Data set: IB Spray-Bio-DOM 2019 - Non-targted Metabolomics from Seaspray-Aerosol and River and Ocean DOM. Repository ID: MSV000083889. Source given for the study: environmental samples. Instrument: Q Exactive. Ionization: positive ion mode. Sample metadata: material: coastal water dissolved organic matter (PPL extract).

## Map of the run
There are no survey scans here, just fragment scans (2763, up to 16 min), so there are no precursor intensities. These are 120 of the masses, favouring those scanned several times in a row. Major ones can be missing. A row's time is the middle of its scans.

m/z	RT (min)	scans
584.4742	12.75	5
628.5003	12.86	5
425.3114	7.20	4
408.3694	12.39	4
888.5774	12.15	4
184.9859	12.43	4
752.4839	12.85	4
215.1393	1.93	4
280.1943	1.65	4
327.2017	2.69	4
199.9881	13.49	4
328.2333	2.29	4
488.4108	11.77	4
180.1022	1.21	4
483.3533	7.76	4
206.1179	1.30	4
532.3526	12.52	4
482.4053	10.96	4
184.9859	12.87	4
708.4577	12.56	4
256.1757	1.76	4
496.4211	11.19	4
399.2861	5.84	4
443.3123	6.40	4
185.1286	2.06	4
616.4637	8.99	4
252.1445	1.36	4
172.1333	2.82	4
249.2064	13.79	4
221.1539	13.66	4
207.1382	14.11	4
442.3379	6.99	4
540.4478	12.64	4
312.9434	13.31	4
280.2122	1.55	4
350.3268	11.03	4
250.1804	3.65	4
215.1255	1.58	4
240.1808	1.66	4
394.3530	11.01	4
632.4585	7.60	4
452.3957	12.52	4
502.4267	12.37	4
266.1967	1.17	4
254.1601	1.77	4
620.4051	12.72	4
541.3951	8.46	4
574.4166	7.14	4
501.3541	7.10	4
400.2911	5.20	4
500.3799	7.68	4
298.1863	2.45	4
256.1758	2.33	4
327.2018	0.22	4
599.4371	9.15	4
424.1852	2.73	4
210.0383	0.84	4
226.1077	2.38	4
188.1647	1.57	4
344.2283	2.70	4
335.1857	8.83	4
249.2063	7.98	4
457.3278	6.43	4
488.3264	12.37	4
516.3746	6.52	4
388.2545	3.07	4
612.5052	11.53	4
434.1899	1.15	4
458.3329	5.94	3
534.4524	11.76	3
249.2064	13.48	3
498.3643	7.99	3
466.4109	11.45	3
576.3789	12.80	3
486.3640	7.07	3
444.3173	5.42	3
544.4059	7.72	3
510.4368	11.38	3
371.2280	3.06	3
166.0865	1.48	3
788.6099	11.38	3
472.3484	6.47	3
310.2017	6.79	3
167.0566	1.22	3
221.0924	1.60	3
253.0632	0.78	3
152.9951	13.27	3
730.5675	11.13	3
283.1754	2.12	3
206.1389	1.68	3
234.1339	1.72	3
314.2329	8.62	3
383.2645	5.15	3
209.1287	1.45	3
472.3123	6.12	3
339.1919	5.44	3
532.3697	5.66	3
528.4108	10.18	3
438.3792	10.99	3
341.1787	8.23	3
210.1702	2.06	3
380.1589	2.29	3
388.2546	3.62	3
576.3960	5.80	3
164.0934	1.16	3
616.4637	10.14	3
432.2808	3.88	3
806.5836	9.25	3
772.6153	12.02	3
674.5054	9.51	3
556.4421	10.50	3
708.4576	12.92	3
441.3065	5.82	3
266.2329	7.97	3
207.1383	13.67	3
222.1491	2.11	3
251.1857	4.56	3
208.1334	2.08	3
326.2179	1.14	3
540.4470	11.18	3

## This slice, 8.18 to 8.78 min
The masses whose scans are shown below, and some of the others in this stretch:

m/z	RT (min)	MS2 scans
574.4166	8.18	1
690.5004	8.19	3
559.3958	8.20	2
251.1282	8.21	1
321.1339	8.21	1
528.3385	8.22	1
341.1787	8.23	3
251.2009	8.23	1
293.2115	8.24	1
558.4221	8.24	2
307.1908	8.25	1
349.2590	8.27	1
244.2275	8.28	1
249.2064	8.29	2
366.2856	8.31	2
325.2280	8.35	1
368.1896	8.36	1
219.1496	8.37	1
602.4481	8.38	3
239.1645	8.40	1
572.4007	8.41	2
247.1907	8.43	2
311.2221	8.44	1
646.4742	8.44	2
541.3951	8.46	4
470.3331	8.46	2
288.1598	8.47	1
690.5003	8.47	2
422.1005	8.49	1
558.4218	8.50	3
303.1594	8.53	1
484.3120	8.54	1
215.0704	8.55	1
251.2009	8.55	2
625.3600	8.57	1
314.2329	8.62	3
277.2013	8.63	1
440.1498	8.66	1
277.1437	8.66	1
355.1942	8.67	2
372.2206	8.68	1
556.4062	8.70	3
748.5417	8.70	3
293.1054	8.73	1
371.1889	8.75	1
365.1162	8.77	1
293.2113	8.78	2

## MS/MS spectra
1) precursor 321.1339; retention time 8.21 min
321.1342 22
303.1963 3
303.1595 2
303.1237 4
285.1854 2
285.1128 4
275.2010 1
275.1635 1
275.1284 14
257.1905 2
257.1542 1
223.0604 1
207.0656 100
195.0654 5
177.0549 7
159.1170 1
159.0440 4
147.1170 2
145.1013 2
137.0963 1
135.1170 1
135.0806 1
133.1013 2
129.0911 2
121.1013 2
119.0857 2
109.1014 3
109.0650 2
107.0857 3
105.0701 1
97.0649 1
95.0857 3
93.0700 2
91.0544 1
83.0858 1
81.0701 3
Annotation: C17H20O6, [M+H]+: mycophenolic acid or an isomer (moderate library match). COc1c(C)c2c(c(O)c1CC=C(C)CCC(=O)O)C(=O)OC2.
Assigned peaks: 81.0701 = C6H9+ | 91.0544 = C7H7+ | 109.0650 = C7H9O+ | 135.0806 = C9H11O+ loss of C8H10O5 | 159.0440 = C10H7O2+ loss of C7H14O4 | 177.0549 = C10H9O3+ loss of C7H12O3 | 195.0654 = C10H11O4+ loss of C7H10O2 | 207.0656 = C11H11O4+ loss of C6H10O2 | 223.0604 = C11H11O5+ loss of C6H10O | 275.1284 = C16H19O4+ loss of CH2O2 | 285.1128 = C17H17O4+ loss of 2 H2O | 303.1237 = C17H19O5+ loss of H2O | 321.1342 = precursor

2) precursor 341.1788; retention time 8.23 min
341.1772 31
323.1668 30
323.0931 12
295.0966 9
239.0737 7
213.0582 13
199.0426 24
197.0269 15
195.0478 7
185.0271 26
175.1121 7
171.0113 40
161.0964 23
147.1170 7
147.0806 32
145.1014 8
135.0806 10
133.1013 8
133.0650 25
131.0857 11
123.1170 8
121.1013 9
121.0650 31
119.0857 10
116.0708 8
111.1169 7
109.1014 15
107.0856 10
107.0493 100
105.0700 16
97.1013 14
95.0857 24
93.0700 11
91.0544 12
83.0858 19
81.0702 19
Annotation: Tentative composition C18H29O4S+.
Assigned peaks: 81.0702 = C6H9+ | 83.0858 = C6H11+ | 91.0544 = C7H7+ | 93.0700 = C7H9+ | 95.0857 = C7H11+ | 97.1013 = C7H13+ | 105.0700 = C8H9+ | 107.0493 = C7H7O+ | 107.0856 = C8H11+ | 109.1014 = C8H13+ | 111.1169 = C8H15+ | 119.0857 = C9H11+ | 121.0650 = C8H9O+ | 121.1013 = C9H13+ | 123.1170 = C9H15+ | 131.0857 = C10H11+ | 133.0650 = C9H9O+ | 135.0806 = C9H11O+ | 145.1014 = C11H13+ loss of C7H16O4S | 147.0806 = C10H11O+ loss of C8H18O3S | 147.1170 = C11H15+ loss of C7H14O4S | 161.0964 = C11H13O+ loss of C7H16O3S | 171.0113 = C7H7O3S+ loss of C11H22O | 175.1121 = C12H15O+ loss of C6H14O3S | 185.0271 = C8H9O3S+ loss of C10H20O | 195.0478 = C10H11O2S+ loss of C8H18O2 | 197.0269 = C9H9O3S+ loss of C9H20O | 199.0426 = C9H11O3S+ loss of C9H18O | 213.0582 = C10H13O3S+ loss of C8H16O | 239.0737 = C12H15O3S+ loss of C6H14O | 341.1772 = precursor

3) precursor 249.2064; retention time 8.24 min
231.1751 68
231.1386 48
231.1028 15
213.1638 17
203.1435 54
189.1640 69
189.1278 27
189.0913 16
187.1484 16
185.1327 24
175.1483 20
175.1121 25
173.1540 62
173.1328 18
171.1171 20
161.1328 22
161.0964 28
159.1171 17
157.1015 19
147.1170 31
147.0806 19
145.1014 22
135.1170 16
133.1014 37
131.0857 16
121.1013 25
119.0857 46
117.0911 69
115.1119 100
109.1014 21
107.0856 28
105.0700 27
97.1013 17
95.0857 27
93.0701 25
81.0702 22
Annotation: Likely formula C13H28O4 ([M+H]+, ion C13H29O4+).

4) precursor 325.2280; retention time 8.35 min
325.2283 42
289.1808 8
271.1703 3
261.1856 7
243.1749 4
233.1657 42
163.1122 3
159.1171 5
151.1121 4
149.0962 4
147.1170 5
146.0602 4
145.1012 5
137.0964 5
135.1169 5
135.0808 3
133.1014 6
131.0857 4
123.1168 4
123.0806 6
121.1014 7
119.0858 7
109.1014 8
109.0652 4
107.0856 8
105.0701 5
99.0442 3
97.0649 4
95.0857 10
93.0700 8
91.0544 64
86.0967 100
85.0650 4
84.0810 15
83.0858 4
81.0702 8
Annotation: Likely Denatonium, CC[N+](CC)(CC(=O)Nc1c(C)cccc1C)Cc1ccccc1 (C21H29N2O, [M]+).
Assigned peaks: 81.0702 = C6H9+ | 84.0810 = C5H10N+ | 86.0967 = C5H12N+ | 91.0544 = C7H7+ benzyl/tropylium | 93.0700 = C7H9+ from *Cc1ccccc1 | 95.0857 = C7H11+ | 105.0701 = C8H9+ from *c1c(C)cccc1C | 107.0856 = C8H11+ from *c1c(C)cccc1C | 109.1014 = C8H13+ | 119.0858 = C9H11+ | 121.1014 = C9H13+ | 123.0806 = C8H11O+ | 131.0857 = C10H11+ loss of C11H18N2O | 135.1169 = C10H15+ loss of C11H14N2O | 137.0964 = C9H13O+ loss of C12H16N2 | 145.1012 = C11H13+ loss of C10H16N2O | 147.1170 = C11H15+ loss of C10H14N2O | 159.1171 = C12H15+ loss of C9H14N2O | 233.1657 = C14H21N2O+ loss of C7H8 | 325.2283 = precursor
Possible structures for C21H29N2O [M]+ (probability): Denatonium, CC[N+](CC)(CC(=O)Nc1c(C)cccc1C)Cc1ccccc1, p=0.80 | something else, p=0.20

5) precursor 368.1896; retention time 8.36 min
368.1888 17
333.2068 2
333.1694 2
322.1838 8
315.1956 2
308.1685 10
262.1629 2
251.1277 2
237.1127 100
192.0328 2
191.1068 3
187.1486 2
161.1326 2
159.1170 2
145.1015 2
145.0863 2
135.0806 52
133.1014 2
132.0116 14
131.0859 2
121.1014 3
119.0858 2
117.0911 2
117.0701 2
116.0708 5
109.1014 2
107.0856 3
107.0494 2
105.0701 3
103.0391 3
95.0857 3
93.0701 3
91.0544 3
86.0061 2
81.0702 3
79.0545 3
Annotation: Likely formula C19H29NO4S ([M+H]+, ion C19H30NO4S+).
Assigned peaks: 116.0708 = C5H10NO2+ | 132.0116 = C4H6NO2S+ | 135.0806 = C9H11O+ | 237.1127 = C13H17O4+ loss of C6H13NS | 308.1685 = C17H26NO2S+ loss of C2H4O2 | 322.1838 = C18H28NO2S+ loss of CH2O2 | 368.1888 = precursor

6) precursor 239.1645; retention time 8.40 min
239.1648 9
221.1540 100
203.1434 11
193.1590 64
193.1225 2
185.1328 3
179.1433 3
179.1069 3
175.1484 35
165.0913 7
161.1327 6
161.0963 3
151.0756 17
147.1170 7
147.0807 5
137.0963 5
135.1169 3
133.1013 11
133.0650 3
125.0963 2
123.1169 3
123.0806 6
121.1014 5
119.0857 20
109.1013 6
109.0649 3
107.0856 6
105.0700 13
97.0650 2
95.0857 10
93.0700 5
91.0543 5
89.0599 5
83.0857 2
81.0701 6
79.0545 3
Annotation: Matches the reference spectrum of 3,4-Dimethyl-5-pentyl-2-furanpropanoic acid. Formula C14H22O3, ion [M+H]+, structure CCCCCc1oc(CCC(=O)O)c(C)c1C. Belongs to Lipids and lipid-like molecules / Fatty Acyls.
Assigned peaks: 79.0545 = C6H7+ loss of C8H16O3 | 81.0701 = C6H9+ loss of C8H14O3 | 91.0543 = C7H7+ loss of C7H16O3 | 93.0700 = C7H9+ loss of C7H14O3 | 95.0857 = C7H11+ loss of C7H12O3 | 105.0700 = C8H9+ loss of C6H14O3 | 107.0856 = C8H11+ loss of C6H12O3 | 109.0649 = C7H9O+ loss of C7H14O2 | 109.1013 = C8H13+ loss of C6H10O3 | 119.0857 = C9H11+ loss of C5H12O3 | 123.0806 = C8H11O+ loss of C6H12O2 | 123.1169 = C9H15+ loss of C5H8O3 | 137.0963 = C9H13O+ loss of C5H10O2 | 147.1170 = C11H15+ loss of C3H8O3 | 151.0756 = C9H11O2+ loss of C5H12O | 165.0913 = C10H13O2+ loss of C4H10O | 175.1484 = C13H19+ loss of CH2O2 + H2O | 193.1590 = C13H21O+ loss of CH2O2 | 203.1434 = C14H19O+ loss of 2 H2O | 221.1540 = C14H21O2+ loss of H2O | 239.1648 = precursor

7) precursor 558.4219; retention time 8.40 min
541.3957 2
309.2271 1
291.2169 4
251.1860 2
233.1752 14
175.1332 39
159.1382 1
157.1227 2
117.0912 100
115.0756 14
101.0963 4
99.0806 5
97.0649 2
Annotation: Tentatively PPG (9), CC(O)COC(C)COC(C)COC(C)COC(C)COC(C)COC(C)COC(C)COC(C)CO (C27H56O10, [M+NH4]+). Likely class: Organooxygen compounds.
Assigned peaks: 99.0806 = C6H11O+ | 115.0756 = C6H11O2+ | 117.0912 = C6H13O2+ | 175.1332 = C9H19O3+ | 233.1752 = C12H25O4+
Possible structures for C27H56O10 [M+NH4]+ (probability): PPG (9), CC(O)COC(C)COC(C)COC(C)COC(C)COC(C)COC(C)COC(C)COC(C)CO, p=0.67 | something else, p=0.33

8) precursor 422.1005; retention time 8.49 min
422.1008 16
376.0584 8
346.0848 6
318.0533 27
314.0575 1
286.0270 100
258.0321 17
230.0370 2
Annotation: Neutral formula C20H20ClNO7 ([M+H]+); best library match O-Des[2-aminoethyl]-O-carboxymethyl dehydroamlodipine, SMILES CCOC(=O)c1c(COCC(=O)O)nc(C)c(C(=O)OC)c1-c1ccccc1Cl.
Assigned peaks: 286.0270 = C15H9ClNO3+ loss of C5H12O4 | 314.0575 = C17H13ClNO3+ loss of C3H8O4 | 318.0533 = C16H13ClNO4+ loss of C4H8O3 | 346.0848 = C18H17ClNO4+ from *Cc1nc(C)c(C(=O)OC)c(-c2ccccc2Cl)c1C(=O)OCC | 376.0584 = C18H15ClNO6+ loss of C2H6O | 422.1008 = precursor

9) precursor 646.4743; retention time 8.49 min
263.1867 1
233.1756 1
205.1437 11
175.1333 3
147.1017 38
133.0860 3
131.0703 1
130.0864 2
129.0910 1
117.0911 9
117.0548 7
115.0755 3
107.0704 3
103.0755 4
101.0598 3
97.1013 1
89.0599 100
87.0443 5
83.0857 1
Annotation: Likely formula C31H64O12 ([M+NH4]+, ion C31H68NO12+).
Assigned peaks: 87.0443 = C4H7O2+ | 89.0599 = C4H9O2+ | 103.0755 = C5H11O2+ | 117.0548 = C5H9O3+ | 117.0911 = C6H13O2+ | 147.1017 = C7H15O3+ | 205.1437 = C10H21O4+
Possible structures for C31H64O12 [M+NH4]+ (probability): CC(CO)OCC(C)OCC(C)OCC(C)OCC(C)OCC(C)OCC(C)OCC(C)OCC(C)OCCOCCO (in silico), p=0.13 | COCC(O)COC(C)COC(C)COC(C)COC(C)COC(C)COC(C)COC(C)COC(C)COC(C)CO, p=0.06 | CC(O)COC(C)COC(C)COC(C)COC(C)COC(C)COC(C)COC(C)COC(C)COCCOCCO (in silico), p=0.03 | something else, p=0.78

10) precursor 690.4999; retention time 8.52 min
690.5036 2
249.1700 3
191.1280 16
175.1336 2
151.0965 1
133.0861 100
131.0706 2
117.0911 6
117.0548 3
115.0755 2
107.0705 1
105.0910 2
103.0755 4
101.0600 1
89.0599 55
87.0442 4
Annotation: Likely formula C33H68O13 ([M+NH4]+, ion C33H72NO13+). Likely class: Organooxygen compounds.
Assigned peaks: 87.0442 = C4H7O2+ | 89.0599 = C4H9O2+ | 103.0755 = C5H11O2+ | 117.0911 = C6H13O2+ | 191.1280 = C9H19O4+ | 690.5036 = precursor

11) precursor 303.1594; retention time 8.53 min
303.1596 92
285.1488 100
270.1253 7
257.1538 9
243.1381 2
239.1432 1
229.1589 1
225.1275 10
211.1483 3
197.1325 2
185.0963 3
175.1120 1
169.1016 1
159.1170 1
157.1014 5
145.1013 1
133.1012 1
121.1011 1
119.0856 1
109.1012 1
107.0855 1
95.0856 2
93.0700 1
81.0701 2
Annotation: Composition C18H23O4+; not identified further.
Assigned peaks: 157.1014 = C12H13+ loss of C6H10O4 | 225.1275 = C16H17O+ loss of C2H6O3 | 257.1538 = C17H21O2+ loss of CH2O2 | 285.1488 = C18H21O3+ loss of H2O | 303.1596 = precursor

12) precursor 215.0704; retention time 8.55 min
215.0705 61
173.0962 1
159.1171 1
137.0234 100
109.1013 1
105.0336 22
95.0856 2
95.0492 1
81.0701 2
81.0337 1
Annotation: Composition C13H11O3+; not identified further. Likely class: Benzene and substituted derivatives.
Assigned peaks: 105.0336 = C7H5O+ loss of C6H6O2 | 137.0234 = C7H5O3+ loss of C6H6 | 215.0705 = precursor

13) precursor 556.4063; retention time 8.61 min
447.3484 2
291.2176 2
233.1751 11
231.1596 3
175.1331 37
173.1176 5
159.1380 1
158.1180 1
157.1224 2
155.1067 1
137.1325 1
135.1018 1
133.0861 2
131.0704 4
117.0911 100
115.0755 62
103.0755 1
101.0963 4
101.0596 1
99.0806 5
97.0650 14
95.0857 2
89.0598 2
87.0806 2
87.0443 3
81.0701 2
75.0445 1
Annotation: Likely formula C27H54O10 ([M+NH4]+, ion C27H58NO10+).
Assigned peaks: 97.0650 = C6H9O+ | 99.0806 = C6H11O+ | 115.0755 = C6H11O2+ | 117.0911 = C6H13O2+ | 173.1176 = C9H17O3+ | 175.1331 = C9H19O3+ | 233.1751 = C12H25O4+

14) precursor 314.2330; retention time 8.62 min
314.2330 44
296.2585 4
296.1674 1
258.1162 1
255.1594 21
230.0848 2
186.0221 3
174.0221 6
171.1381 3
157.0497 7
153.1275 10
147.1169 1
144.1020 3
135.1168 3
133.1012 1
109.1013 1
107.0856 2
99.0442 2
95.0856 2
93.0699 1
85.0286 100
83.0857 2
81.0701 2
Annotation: Lipid: CAR 10:1 (C17H31NO4, [M+H]+).
Assigned peaks: 85.0286 = C4H5O2+ | 153.1275 = C10H17O+ loss of C7H15NO3 | 157.0497 = C7H9O4+ loss of C10H23N | 255.1594 = C14H23O4+ loss of C3H9N | 314.2330 = precursor

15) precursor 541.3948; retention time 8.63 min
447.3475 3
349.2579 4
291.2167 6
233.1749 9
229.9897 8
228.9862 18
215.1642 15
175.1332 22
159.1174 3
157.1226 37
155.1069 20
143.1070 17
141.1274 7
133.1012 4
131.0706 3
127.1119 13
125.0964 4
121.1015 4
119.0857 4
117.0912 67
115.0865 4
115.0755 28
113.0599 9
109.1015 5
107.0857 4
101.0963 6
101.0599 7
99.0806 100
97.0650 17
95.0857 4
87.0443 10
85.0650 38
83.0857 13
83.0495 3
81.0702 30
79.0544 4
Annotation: This mass peaks at the same time as that of scan 7, and together they fit one molecule, C27H56O10, as [M+NH4]+ there and [M+H]+ here. The ion is then C27H57O10+.
Assigned peaks: 79.0544 = C6H7+ | 81.0702 = C6H9+ | 83.0857 = C6H11+ | 85.0650 = C5H9O+ | 87.0443 = C4H7O2+ | 95.0857 = C7H11+ | 97.0650 = C6H9O+ | 99.0806 = C6H11O+ | 101.0599 = C5H9O2+ | 101.0963 = C6H13O+ | 107.0857 = C8H11+ | 109.1015 = C8H13+ | 113.0599 = C6H9O2+ | 115.0755 = C6H11O2+ | 117.0912 = C6H13O2+ | 127.1119 = C8H15O+ | 141.1274 = C9H17O+ | 143.1070 = C8H15O2+ | 155.1069 = C9H15O2+ | 157.1226 = C9H17O2+ | 175.1332 = C9H19O3+ | 215.1642 = C12H23O3+ | 233.1749 = C12H25O4+ | 291.2167 = C15H31O5+ | 349.2579 = C18H37O6+ loss of C9H20O4

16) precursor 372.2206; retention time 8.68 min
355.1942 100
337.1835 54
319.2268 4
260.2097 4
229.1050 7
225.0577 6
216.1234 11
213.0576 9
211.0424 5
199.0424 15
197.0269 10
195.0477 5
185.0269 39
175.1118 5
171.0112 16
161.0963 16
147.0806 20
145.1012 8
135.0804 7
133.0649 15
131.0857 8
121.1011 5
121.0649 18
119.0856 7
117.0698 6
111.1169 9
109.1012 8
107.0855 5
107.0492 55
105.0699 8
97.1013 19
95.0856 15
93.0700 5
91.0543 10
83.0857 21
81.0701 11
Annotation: Composition C19H34NO4S+; not identified further.
Assigned peaks: 81.0701 = C6H9+ | 83.0857 = C6H11+ | 91.0543 = C7H7+ | 93.0700 = C7H9+ | 95.0856 = C7H11+ | 97.1013 = C7H13+ | 105.0699 = C8H9+ | 107.0492 = C7H7O+ | 107.0855 = C8H11+ | 109.1012 = C8H13+ | 111.1169 = C8H15+ | 117.0698 = C9H9+ | 119.0856 = C9H11+ | 121.0649 = C8H9O+ | 121.1011 = C9H13+ | 131.0857 = C10H11+ | 133.0649 = C9H9O+ | 135.0804 = C9H11O+ | 145.1012 = C11H13+ | 147.0806 = C10H11O+ | 161.0963 = C11H13O+ | 171.0112 = C7H7O3S+ | 175.1118 = C12H15O+ | 185.0269 = C8H9O3S+ loss of C11H25NO | 195.0477 = C10H11O2S+ | 197.0269 = C9H9O3S+ | 199.0424 = C9H11O3S+ loss of C10H23NO | 213.0576 = C10H13O3S+ loss of C9H21NO | 216.1234 = C10H18NO4+ loss of C9H16S | 337.1835 = C19H29O3S+ loss of H2O + NH3 | 355.1942 = C19H31O4S+ loss of NH3

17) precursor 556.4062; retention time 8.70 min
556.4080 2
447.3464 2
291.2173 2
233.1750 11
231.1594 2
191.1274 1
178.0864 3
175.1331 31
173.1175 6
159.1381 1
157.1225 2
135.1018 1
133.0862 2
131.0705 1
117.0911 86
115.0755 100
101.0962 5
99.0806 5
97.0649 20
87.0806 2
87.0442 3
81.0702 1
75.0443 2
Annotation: Likely formula C27H54O10 ([M+NH4]+, ion C27H58NO10+).
Assigned peaks: 97.0649 = C6H9O+ | 99.0806 = C6H11O+ | 101.0962 = C6H13O+ | 115.0755 = C6H11O2+ | 117.0911 = C6H13O2+ | 173.1175 = C9H17O3+ | 175.1331 = C9H19O3+ | 233.1750 = C12H25O4+ | 556.4080 = precursor

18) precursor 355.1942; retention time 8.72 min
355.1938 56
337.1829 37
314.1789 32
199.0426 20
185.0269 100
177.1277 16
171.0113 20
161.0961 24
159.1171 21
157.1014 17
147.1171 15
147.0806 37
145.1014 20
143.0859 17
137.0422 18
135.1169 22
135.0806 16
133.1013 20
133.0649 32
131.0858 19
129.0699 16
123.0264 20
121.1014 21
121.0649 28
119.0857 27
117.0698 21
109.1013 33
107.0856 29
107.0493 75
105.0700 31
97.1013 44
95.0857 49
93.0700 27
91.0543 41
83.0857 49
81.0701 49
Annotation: Tentative composition C19H31O4S+.
Assigned peaks: 81.0701 = C6H9+ | 83.0857 = C6H11+ | 91.0543 = C7H7+ | 93.0700 = C7H9+ | 95.0857 = C7H11+ | 97.1013 = C7H13+ | 105.0700 = C8H9+ | 107.0493 = C7H7O+ | 107.0856 = C8H11+ | 109.1013 = C8H13+ | 117.0698 = C9H9+ | 119.0857 = C9H11+ | 121.0649 = C8H9O+ | 121.1014 = C9H13+ | 123.0264 = C7H7S+ | 129.0699 = C10H9+ | 131.0858 = C10H11+ | 133.0649 = C9H9O+ | 135.0806 = C9H11O+ | 135.1169 = C10H15+ | 137.0422 = C8H9S+ | 143.0859 = C11H11+ | 145.1014 = C11H13+ | 147.0806 = C10H11O+ | 147.1171 = C11H15+ | 157.1014 = C12H13+ | 159.1171 = C12H15+ loss of C7H16O4S | 161.0961 = C11H13O+ loss of C8H18O3S | 171.0113 = C7H7O3S+ loss of C12H24O | 177.1277 = C12H17O+ loss of C7H14O3S | 185.0269 = C8H9O3S+ loss of C11H22O | 199.0426 = C9H11O3S+ loss of C10H20O | 337.1829 = C19H29O3S+ loss of H2O | 355.1938 = precursor

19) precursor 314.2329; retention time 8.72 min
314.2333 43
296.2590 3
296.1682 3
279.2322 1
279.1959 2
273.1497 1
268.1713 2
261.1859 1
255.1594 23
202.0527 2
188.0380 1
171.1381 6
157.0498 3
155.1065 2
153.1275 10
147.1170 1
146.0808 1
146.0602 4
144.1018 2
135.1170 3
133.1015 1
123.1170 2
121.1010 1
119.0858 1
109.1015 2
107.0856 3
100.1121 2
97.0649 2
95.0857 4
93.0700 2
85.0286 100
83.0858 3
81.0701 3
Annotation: CAR 10:1, C17H31NO4, [M+H]+; acylcarnitine by its class-specific fragments.
Assigned peaks: 85.0286 = C4H5O2+ | 153.1275 = C10H17O+ loss of C7H15NO3 | 171.1381 = C10H19O2+ loss of C7H13NO2 | 255.1594 = C14H23O4+ loss of C3H9N | 314.2333 = precursor

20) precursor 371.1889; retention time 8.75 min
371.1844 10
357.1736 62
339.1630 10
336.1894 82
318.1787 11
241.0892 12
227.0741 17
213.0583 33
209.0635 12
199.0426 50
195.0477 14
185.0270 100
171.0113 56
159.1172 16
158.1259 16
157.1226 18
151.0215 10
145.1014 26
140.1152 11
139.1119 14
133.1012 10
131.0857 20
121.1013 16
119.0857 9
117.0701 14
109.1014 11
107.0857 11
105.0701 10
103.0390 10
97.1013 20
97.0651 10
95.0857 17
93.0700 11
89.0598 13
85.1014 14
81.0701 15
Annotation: Likely formula C19H30O5S ([M+H]+, ion C19H31O5S+). Likely class: Benzene and substituted derivatives.
Assigned peaks: 81.0701 = C6H9+ | 85.1014 = C6H13+ | 93.0700 = C7H9+ | 95.0857 = C7H11+ | 97.0651 = C6H9O+ | 97.1013 = C7H13+ | 103.0390 = C4H7O3+ | 105.0701 = C8H9+ | 107.0857 = C8H11+ | 109.1014 = C8H13+ | 117.0701 = C9H9+ | 119.0857 = C9H11+ | 121.1013 = C9H13+ | 131.0857 = C10H11+ | 139.1119 = C9H15O+ | 145.1014 = C11H13+ | 151.0215 = C8H7OS+ | 157.1226 = C9H17O2+ | 159.1172 = C12H15+ | 171.0113 = C7H7O3S+ | 185.0270 = C8H9O3S+ loss of C11H22O2 | 195.0477 = C10H11O2S+ loss of C9H20O3 | 199.0426 = C9H11O3S+ loss of C10H20O2 | 209.0635 = C11H13O2S+ loss of C8H18O3 | 213.0583 = C10H13O3S+ loss of C9H18O2 | 227.0741 = C11H15O3S+ loss of C8H16O2 | 241.0892 = C12H17O3S+ loss of C7H14O2 | 339.1630 = C18H27O4S+ loss of CH4O | 357.1736 = C18H29O5S+ loss of CH2

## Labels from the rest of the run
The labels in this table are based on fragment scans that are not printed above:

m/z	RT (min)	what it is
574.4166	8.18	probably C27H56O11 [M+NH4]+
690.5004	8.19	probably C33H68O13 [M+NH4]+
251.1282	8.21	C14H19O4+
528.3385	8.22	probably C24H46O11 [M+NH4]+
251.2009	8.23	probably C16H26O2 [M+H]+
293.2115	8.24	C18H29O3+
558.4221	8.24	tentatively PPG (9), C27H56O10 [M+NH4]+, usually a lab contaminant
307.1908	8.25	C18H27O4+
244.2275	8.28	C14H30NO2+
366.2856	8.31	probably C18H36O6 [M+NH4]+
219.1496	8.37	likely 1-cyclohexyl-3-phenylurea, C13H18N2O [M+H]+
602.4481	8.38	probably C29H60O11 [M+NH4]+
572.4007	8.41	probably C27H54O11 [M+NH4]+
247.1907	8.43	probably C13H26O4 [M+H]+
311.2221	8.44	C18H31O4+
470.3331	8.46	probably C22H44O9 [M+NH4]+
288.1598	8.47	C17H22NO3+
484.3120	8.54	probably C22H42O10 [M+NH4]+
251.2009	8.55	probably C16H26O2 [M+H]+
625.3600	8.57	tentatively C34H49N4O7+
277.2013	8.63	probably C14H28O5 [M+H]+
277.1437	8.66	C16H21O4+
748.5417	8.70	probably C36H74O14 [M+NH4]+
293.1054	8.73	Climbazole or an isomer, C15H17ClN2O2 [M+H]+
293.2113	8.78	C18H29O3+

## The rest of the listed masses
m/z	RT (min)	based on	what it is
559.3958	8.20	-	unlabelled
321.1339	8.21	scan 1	tentatively mycophenolic acid or an isomer, C17H20O6 [M+H]+
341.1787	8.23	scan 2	tentatively C18H29O4S+
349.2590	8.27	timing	probably [M+H]+ of the molecule that gives 366.2856 (C18H36O6)
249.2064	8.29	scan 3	probably C13H28O4 [M+H]+
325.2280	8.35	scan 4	likely Denatonium, C21H29N2O [M]+, usually a lab contaminant
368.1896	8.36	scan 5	probably C19H29NO4S [M+H]+
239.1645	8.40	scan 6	putatively 3,4-Dimethyl-5-pentyl-2-furanpropanoic acid, C14H22O3 [M+H]+
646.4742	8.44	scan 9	probably C31H64O12 [M+NH4]+
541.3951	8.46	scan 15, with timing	probably [M+H]+ of the molecule that gives 558.4218 (tentatively PPG (9)), usually a lab contaminant
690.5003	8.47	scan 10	probably C33H68O13 [M+NH4]+
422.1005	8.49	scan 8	putatively O-Des[2-aminoethyl]-O-carboxymethyl dehydroamlodipine, C20H20ClNO7 [M+H]+
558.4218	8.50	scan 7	tentatively PPG (9), C27H56O10 [M+NH4]+, usually a lab contaminant
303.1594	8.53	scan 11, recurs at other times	C18H23O4+ (perhaps background, or a peak's tail)
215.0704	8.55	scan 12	C13H11O3+
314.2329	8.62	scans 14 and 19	CAR 10:1, C17H31NO4 [M+H]+
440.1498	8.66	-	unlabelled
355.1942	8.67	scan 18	tentatively C19H31O4S+
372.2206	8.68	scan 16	C19H34NO4S+
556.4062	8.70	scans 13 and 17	probably C27H54O10 [M+NH4]+
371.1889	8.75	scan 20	probably C19H30O5S [M+H]+
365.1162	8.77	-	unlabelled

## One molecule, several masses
- At 8.31 min, 2 masses probably come from one molecule, C18H36O6: 366.2856 [M+NH4]+ and 349.2590 [M+H]+.
- At 8.50 min, 2 masses probably come from one molecule, tentatively PPG (9) (C27H56O10), usually a lab contaminant: 558.4218 [M+NH4]+ and 541.3951 [M+H]+.